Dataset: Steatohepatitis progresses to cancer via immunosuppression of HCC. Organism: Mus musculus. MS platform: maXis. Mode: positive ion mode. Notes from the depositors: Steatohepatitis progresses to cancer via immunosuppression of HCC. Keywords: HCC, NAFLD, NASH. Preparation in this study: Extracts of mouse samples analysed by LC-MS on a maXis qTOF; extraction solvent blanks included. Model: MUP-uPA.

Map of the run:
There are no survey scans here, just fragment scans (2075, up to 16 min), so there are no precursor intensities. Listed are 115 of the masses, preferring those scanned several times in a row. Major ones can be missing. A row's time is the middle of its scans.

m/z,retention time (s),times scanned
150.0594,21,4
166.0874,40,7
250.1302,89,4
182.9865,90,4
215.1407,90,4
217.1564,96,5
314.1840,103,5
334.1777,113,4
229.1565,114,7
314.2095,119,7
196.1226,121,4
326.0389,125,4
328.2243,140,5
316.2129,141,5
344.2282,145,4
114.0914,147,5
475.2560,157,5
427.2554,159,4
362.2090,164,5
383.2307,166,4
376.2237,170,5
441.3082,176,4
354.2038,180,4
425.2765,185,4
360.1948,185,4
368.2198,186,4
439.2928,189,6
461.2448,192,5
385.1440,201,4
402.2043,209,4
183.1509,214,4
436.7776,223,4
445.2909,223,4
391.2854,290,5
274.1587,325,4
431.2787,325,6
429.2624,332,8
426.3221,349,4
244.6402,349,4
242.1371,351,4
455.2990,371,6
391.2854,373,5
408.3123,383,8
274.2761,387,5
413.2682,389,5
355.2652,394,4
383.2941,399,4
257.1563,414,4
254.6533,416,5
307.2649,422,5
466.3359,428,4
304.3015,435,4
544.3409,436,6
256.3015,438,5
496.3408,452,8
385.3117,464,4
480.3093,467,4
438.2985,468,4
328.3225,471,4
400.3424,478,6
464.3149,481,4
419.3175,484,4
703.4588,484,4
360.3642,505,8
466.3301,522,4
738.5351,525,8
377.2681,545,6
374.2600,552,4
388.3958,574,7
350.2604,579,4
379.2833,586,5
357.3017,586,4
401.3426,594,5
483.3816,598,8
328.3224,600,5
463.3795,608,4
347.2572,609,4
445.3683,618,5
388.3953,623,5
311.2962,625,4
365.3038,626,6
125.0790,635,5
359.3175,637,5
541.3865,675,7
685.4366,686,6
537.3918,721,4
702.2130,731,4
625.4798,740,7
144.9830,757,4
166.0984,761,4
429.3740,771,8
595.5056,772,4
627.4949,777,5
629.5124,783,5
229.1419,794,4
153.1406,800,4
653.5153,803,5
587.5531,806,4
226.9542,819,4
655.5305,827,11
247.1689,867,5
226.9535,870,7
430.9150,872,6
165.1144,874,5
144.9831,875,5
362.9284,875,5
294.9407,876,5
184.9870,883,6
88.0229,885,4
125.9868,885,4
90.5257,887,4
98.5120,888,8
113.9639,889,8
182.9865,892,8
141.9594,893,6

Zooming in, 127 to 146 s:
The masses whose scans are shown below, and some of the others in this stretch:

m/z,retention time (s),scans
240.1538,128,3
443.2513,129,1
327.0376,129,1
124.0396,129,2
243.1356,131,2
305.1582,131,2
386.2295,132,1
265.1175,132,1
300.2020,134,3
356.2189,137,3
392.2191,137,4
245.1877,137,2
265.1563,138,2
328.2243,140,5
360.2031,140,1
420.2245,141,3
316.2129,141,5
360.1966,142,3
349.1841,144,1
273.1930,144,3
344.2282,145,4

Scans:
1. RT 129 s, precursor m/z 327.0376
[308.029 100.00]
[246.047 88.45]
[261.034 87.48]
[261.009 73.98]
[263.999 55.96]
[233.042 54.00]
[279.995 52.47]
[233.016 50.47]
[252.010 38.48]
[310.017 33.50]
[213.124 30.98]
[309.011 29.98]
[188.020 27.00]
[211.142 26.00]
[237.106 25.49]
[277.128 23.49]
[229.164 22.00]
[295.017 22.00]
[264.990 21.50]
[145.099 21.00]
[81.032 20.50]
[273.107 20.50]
No formula scored well. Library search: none.

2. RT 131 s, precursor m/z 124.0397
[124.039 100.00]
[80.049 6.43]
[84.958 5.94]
Likely formula C6H5NO2 ([M+H]+, ion C6H6NO2+). Confidence 0.85.
Chance of each structure:
nicotinic acid, O=C(O)c1cccnc1 as [M+H]+ 0.26
Isonicotinic acid, O=C(O)c1ccncc1 as [M+H]+ 0.08
pyridin-1-ium-1-carboxylic acid, O=C(O)[n+]1ccccc1 as [M]+ 0.04
other 0.62
Peaks:
124.039 C6H6NO2+ (precursor)
80.049 C5H6N+ loss of CO2

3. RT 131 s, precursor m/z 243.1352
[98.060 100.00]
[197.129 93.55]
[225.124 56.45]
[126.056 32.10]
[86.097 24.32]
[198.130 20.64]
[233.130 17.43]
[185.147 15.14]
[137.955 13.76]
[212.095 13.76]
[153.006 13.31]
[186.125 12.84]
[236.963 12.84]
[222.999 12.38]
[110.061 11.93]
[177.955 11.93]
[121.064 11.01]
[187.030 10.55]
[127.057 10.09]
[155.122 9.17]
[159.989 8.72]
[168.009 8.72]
Likely formula C11H18N2O4 ([M+H]+, ion C11H19N2O4+). Confidence 0.81.
Peaks:
225.124 C11H17N2O3+ loss of H2O
197.129 C10H17N2O2+ loss of CH2O2
126.056 C6H8NO2+
121.064 C8H9O+
110.061 C6H8NO+
98.060 C5H8NO+
86.097 C5H12N+

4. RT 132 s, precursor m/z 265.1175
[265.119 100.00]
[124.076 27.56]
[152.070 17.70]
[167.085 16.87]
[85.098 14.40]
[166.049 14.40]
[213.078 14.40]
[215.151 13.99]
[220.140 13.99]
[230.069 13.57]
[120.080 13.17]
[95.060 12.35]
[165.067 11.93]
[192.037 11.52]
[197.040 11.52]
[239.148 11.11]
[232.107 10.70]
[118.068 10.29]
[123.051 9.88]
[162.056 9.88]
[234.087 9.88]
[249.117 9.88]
Appears at about the same time as scan 3, and the two masses fit one molecule, C11H18N2O4, as [M+H]+ there and [M+Na]+ here. From this scan alone: Tentative formulas, best first: C13H17N2O4+, score 0.51. Top candidate: [M+H]+ of C13H16N2O4. Under C13H17N2O4+: assigned product ions: 166.049 C8H8NO3+, 165.067 C8H9N2O2+, 162.056 C9H8NO2+, 152.070 C8H10NO2+, 124.076 C7H10NO+, 120.080 C8H10N+, 95.060 C5H7N2+. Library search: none.

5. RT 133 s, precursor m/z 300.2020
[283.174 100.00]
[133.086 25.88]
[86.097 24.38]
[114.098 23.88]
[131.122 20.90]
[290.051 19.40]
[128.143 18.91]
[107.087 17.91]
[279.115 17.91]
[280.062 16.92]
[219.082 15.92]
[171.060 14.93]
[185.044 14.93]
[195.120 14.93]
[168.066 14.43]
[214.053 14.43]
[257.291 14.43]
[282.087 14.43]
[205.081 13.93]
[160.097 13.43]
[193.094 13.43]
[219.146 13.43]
Losses from the precursor: NH3 to 283.174. By mass alone: 128.143 C8H18N+, 86.097 C5H12N+. Commonly read as 86.097 (leucine or isoleucine immonium), though other structures fit. No formula scored well. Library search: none.

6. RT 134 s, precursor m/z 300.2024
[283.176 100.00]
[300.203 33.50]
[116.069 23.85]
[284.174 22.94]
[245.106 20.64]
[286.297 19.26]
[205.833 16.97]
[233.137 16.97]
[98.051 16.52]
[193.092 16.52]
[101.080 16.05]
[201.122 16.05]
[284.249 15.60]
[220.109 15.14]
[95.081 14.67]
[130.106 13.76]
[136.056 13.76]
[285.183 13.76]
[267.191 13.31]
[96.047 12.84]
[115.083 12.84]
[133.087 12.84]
Losses from the precursor: NH3 to 283.176. No formula scored well. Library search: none.

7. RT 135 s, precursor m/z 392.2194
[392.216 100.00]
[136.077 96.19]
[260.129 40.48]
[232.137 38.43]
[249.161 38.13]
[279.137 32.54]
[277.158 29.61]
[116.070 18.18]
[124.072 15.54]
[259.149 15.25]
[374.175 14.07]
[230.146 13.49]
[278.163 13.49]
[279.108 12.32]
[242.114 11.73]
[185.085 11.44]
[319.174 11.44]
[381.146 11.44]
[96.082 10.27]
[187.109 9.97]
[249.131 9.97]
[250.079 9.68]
Tentatively Leu-Tyr-Pro, CC(C)CC(N)C(=O)NC(Cc1ccc(O)cc1)C(=O)N1CCCC1C(=O)O or a related isomer (C20H29N3O5, [M+H]+). A better scan would help confirm this. Confidence 0.50.
Chance of each structure for C20H29N3O5 [M+H]+:
Leu-Tyr-Pro, CC(C)CC(N)C(=O)NC(Cc1ccc(O)cc1)C(=O)N1CCCC1C(=O)O 0.06
Ile-Tyr-Pro, CCC(C)C(N)C(=O)NC(Cc1ccc(O)cc1)C(=O)N1CCCC1C(=O)O 0.04
Tyr-Ile-Pro, CCC(C)C(NC(=O)C(N)Cc1ccc(O)cc1)C(=O)N1CCCC1C(=O)O 0.03
Tyr-Leu-Pro, CC(C)CC(NC(=O)C(N)Cc1ccc(O)cc1)C(=O)N1CCCC1C(=O)O 0.03
NCCCCCC(=O)NC(Cc1ccc(O)cc1)C(=O)N1CCCC1C(=O)O (in silico) 0.03
other 0.81
Peaks:
392.216 C20H30N3O5+ (precursor)
279.137 C19H19O2+
260.129 C15H18NO3+
242.114 C10H16N3O4+
187.109 C8H15N2O3+
136.077 C8H10NO+
116.070 C5H10NO2+
96.082 C6H10N+

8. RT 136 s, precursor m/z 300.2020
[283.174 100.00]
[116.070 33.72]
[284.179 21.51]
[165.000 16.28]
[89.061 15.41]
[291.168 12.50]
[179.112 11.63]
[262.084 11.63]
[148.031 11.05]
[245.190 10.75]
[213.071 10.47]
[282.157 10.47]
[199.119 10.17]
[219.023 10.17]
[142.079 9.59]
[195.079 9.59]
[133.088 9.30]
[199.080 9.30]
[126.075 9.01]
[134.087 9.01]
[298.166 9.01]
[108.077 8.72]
Losses from the precursor: NH3 to 283.174. By mass alone: 89.061 C4H9O2+. Commonly read as 89.061 (polyethylene glycol unit), though other structures fit. No formula scored well. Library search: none.

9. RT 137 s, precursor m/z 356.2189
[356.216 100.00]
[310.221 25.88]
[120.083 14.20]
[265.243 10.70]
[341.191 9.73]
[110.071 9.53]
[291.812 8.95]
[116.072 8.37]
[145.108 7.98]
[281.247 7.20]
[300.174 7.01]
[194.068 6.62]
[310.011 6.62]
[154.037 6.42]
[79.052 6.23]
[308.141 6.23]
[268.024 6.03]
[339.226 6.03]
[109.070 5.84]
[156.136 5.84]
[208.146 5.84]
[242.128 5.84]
Best ion formula, uncertain: C17H30N3O5+. A better scan would help confirm this.

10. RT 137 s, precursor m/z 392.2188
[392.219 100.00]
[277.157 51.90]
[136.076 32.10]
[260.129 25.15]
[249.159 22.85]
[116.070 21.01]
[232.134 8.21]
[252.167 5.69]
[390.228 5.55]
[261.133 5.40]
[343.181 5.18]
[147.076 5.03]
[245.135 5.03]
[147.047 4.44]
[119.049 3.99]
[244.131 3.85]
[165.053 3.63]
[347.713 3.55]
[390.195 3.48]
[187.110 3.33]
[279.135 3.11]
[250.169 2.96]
Tentatively Leu-Tyr-Pro, CC(C)CC(N)C(=O)NC(Cc1ccc(O)cc1)C(=O)N1CCCC1C(=O)O or a related isomer (C20H29N3O5, [M+H]+). Confidence 0.51.
Chance of each structure for C20H29N3O5 [M+H]+:
Leu-Tyr-Pro, CC(C)CC(N)C(=O)NC(Cc1ccc(O)cc1)C(=O)N1CCCC1C(=O)O 0.08
Ile-Tyr-Pro, CCC(C)C(N)C(=O)NC(Cc1ccc(O)cc1)C(=O)N1CCCC1C(=O)O 0.05
Tyr-Ile-Pro, CCC(C)C(NC(=O)C(N)Cc1ccc(O)cc1)C(=O)N1CCCC1C(=O)O 0.04
Tyr-Leu-Pro, CC(C)CC(NC(=O)C(N)Cc1ccc(O)cc1)C(=O)N1CCCC1C(=O)O 0.04
NCCCCCC(=O)NC(Cc1ccc(O)cc1)C(=O)N1CCCC1C(=O)O (in silico) 0.03
other 0.76
Peaks:
392.219 C20H30N3O5+ (precursor)
260.129 C15H18NO3+
249.159 C14H21N2O2+
232.134 C14H18NO2+
147.076 C5H11N2O3+
136.076 C8H10NO+
119.049 C8H7O+
116.070 C5H10NO2+

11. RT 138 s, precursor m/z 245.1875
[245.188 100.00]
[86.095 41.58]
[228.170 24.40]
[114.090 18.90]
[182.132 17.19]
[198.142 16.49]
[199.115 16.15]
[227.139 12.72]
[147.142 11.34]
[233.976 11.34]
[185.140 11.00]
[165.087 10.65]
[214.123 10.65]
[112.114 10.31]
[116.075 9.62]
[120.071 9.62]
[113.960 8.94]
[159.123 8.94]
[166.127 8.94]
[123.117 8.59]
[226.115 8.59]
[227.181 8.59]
Ion formula C12H25N2O3+; adduct and structure open. A better scan would help confirm this.

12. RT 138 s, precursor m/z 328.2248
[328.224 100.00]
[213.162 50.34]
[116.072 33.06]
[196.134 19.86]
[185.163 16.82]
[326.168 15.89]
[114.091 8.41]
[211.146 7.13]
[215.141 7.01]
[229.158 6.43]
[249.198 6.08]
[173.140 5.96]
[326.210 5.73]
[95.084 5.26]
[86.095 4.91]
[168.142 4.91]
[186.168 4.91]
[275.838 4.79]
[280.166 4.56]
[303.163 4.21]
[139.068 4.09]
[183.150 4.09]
Likely formula C16H29N3O4 ([M+H]+, ion C16H30N3O4+). Confidence 0.93.
Chance of each structure for C16H29N3O4 [M+H]+:
Leu-Val-Pro, CC(C)CC(N)C(=O)NC(C(=O)N1CCCC1C(=O)O)C(C)C 0.06
Ile-Val-Pro, CCC(C)C(N)C(=O)NC(C(=O)N1CCCC1C(=O)O)C(C)C 0.06
other 0.88
Peaks:
328.224 C16H30N3O4+ (precursor)
280.166 C14H22N3O3+
249.198 C15H25N2O+ loss of CH5NO3
211.146 C11H19N2O2+
196.134 C11H18NO2+
185.163 C10H21N2O+
183.150 C10H19N2O+
116.072 C5H10NO2+
114.091 C6H12NO+
95.084 C7H11+
86.095 C5H12N+

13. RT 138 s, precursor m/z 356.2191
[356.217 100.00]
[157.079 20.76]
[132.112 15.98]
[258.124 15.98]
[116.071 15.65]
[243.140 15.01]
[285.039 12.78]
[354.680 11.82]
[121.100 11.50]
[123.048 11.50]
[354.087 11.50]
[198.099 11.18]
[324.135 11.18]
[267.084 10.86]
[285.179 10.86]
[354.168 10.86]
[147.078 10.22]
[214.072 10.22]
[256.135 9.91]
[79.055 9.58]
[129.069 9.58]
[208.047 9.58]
Best ion formula, uncertain: C17H30N3O5+. A better scan would help confirm this.

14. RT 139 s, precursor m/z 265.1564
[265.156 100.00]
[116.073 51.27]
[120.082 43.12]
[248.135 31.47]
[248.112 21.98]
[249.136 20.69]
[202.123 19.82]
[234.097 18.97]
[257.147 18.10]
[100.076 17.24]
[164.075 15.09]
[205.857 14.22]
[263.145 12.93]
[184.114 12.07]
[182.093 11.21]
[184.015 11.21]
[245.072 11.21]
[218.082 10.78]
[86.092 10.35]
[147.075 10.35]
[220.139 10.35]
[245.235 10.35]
Ion formula C14H21N2O3+; adduct and structure open. A better scan would help confirm this. Much of the strong signal is not assigned to this ion.

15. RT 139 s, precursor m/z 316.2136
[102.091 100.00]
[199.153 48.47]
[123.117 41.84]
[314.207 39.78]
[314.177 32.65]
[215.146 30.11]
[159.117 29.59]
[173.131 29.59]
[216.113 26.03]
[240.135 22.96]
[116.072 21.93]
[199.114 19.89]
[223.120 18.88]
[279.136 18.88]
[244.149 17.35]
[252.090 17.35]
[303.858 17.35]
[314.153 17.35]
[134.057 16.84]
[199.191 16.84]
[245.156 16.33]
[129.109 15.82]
Ion formula C16H30NO5+; adduct and structure open. A better scan would help confirm this.

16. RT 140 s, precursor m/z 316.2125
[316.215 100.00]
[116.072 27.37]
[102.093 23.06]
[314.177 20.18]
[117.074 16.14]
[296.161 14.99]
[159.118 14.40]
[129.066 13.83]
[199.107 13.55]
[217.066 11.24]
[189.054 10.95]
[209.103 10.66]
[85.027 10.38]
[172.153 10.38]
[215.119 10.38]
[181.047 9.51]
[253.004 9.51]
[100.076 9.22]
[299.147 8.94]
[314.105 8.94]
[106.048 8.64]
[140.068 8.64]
Ion formula C16H30NO5+; adduct and structure open. A better scan would help confirm this.

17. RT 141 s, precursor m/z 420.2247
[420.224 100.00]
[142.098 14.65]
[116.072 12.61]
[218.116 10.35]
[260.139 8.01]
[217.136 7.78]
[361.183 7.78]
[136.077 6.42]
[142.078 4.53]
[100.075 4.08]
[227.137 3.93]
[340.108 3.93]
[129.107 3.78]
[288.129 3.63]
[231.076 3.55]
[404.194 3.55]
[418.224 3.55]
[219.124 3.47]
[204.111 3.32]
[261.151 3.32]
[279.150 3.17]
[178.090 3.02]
Likely formula C20H29N5O5 ([M+H]+, ion C20H30N5O5+). A better scan would help confirm this. Confidence 0.72.
Chance of each structure for C20H29N5O5 [M+H]+:
NC(N)=NCCCCC(=O)NC(Cc1ccc(O)cc1)C(=O)N1CCCC1C(=O)O (in silico) 0.16
other 0.84
Peaks:
420.224 C20H30N5O5+ (precursor)
404.194 C19H26N5O5+ loss of CH4
361.183 C18H25N4O4+ loss of C2H5NO
288.129 C10H18N5O5+
279.150 C18H19N2O+
260.139 C14H18N3O2+
231.076 C12H11N2O3+
218.116 C13H16NO2+
204.111 C11H14N3O+
142.098 C6H12N3O+
136.077 C8H10NO+
116.072 C5H10NO2+
100.075 C5H10NO+

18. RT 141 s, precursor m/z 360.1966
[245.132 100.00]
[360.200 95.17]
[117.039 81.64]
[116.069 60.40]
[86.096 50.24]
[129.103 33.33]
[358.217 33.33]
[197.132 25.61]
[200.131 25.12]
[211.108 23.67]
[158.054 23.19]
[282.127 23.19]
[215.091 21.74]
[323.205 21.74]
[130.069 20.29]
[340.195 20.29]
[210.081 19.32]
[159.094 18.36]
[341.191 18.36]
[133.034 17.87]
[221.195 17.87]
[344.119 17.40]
By mass alone: 116.069 C5H10NO2+, 86.096 C5H12N+. Commonly read as 86.096 (leucine or isoleucine immonium), though other structures fit. No formula scored well. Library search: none.

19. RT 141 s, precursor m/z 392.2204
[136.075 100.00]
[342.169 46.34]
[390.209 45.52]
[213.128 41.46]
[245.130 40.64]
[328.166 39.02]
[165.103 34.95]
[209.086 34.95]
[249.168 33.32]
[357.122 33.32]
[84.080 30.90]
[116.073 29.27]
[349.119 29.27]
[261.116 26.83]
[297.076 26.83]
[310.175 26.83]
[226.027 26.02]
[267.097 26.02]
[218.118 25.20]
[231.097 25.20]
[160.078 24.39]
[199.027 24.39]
Best ion formula, uncertain: C20H30N3O5+. A better scan would help confirm this. Confidence 0.73.
Chance of each structure for C20H29N3O5 [M+H]+:
Tyr-Pro-Ile, CCC(C)C(NC(=O)C1CCCN1C(=O)C(N)Cc1ccc(O)cc1)C(=O)O 0.05
Tyr-Pro-Leu, CC(C)CC(NC(=O)C1CCCN1C(=O)C(N)Cc1ccc(O)cc1)C(=O)O 0.05
other 0.90
Peaks:
328.166 C18H22N3O3+
310.175 C15H24N3O4+ loss of C5H6O
267.097 C12H15N2O5+
249.168 C12H25O5+
245.130 C14H17N2O2+
231.097 C9H15N2O5+
218.118 C13H16NO2+
213.128 C15H17O+
165.103 C9H13N2O+
136.075 C8H10NO+
84.080 C5H10N+

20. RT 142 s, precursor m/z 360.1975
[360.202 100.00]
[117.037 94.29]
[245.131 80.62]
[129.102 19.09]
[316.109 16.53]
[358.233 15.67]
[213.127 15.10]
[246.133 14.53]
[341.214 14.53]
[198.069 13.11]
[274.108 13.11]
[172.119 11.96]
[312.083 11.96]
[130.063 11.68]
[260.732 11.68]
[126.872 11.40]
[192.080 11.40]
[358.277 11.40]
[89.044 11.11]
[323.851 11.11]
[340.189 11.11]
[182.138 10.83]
Losses from the precursor: HF to 340.189. Tentative formulas, best first: C21H30NO2S+, score 0.08. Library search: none.

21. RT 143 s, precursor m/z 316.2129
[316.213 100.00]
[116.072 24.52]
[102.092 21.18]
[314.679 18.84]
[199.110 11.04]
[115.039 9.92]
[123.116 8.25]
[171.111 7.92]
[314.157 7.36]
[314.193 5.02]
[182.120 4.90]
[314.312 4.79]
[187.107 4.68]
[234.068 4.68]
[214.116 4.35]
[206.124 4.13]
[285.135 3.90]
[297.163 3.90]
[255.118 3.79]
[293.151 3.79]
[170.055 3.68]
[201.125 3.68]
Best ion formula, uncertain: C16H30NO5+. A better scan would help confirm this.

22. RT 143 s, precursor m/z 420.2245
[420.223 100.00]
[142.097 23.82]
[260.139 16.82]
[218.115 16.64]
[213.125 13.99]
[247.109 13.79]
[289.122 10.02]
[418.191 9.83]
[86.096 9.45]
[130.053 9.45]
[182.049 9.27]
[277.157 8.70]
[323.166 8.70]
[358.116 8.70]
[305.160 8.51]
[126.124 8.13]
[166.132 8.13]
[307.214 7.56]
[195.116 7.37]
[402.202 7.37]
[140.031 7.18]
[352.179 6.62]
Best ion formula, uncertain: C20H30N5O5+. A better scan would help confirm this. Confidence 0.66.
Chance of each structure for C20H29N5O5 [M+H]+:
NC(N)=NCCCCC(=O)NC(Cc1ccc(O)cc1)C(=O)N1CCCC1C(=O)O (in silico) 0.14
other 0.86
Peaks:
420.223 C20H30N5O5+ (precursor)
352.179 C19H22N5O2+
307.214 C16H27N4O2+
305.160 C15H21N4O3+
260.139 C14H18N3O2+
247.109 C13H15N2O3+
195.116 C15H15+
166.132 C9H16N3+
142.097 C6H12N3O+
86.096 C5H12N+

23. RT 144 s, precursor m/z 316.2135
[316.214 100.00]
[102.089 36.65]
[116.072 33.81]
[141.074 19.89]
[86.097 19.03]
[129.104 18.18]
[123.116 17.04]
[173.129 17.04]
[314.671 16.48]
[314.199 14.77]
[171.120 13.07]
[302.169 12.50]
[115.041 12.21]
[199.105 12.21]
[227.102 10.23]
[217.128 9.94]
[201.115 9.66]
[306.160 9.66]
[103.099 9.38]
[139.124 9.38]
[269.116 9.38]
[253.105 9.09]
Best ion formula, uncertain: C16H30NO5+. A better scan would help confirm this.

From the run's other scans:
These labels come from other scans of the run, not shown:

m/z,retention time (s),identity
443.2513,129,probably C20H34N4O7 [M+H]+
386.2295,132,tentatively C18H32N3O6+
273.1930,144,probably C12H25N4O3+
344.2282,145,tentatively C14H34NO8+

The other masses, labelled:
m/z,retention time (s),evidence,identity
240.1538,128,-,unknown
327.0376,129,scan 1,unknown
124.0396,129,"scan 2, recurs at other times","probably C6H5NO2 [M+H]+ (perhaps background, or a peak's tail)"
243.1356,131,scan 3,probably C11H18N2O4 [M+H]+
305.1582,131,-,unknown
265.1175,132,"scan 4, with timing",probably [M+Na]+ of the molecule that gives 243.1356 (C11H18N2O4)
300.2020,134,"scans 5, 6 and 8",unknown
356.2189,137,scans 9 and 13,tentatively C17H30N3O5+
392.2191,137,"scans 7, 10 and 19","tentatively Leu-Tyr-Pro or an isomer, C20H29N3O5 [M+H]+"
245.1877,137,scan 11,probably C12H25N2O3+
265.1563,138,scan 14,probably C14H21N2O3+ (the spectrum may be mixed)
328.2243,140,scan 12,probably C16H29N3O4 [M+H]+
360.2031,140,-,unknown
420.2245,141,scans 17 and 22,probably C20H29N5O5 [M+H]+
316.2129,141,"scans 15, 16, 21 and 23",probably C16H30NO5+
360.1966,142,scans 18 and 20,unknown
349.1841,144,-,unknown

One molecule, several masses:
- At 131 s, 2 masses probably come from one molecule, C11H18N2O4: 243.1356 [M+H]+ and 265.1175 [M+Na]+.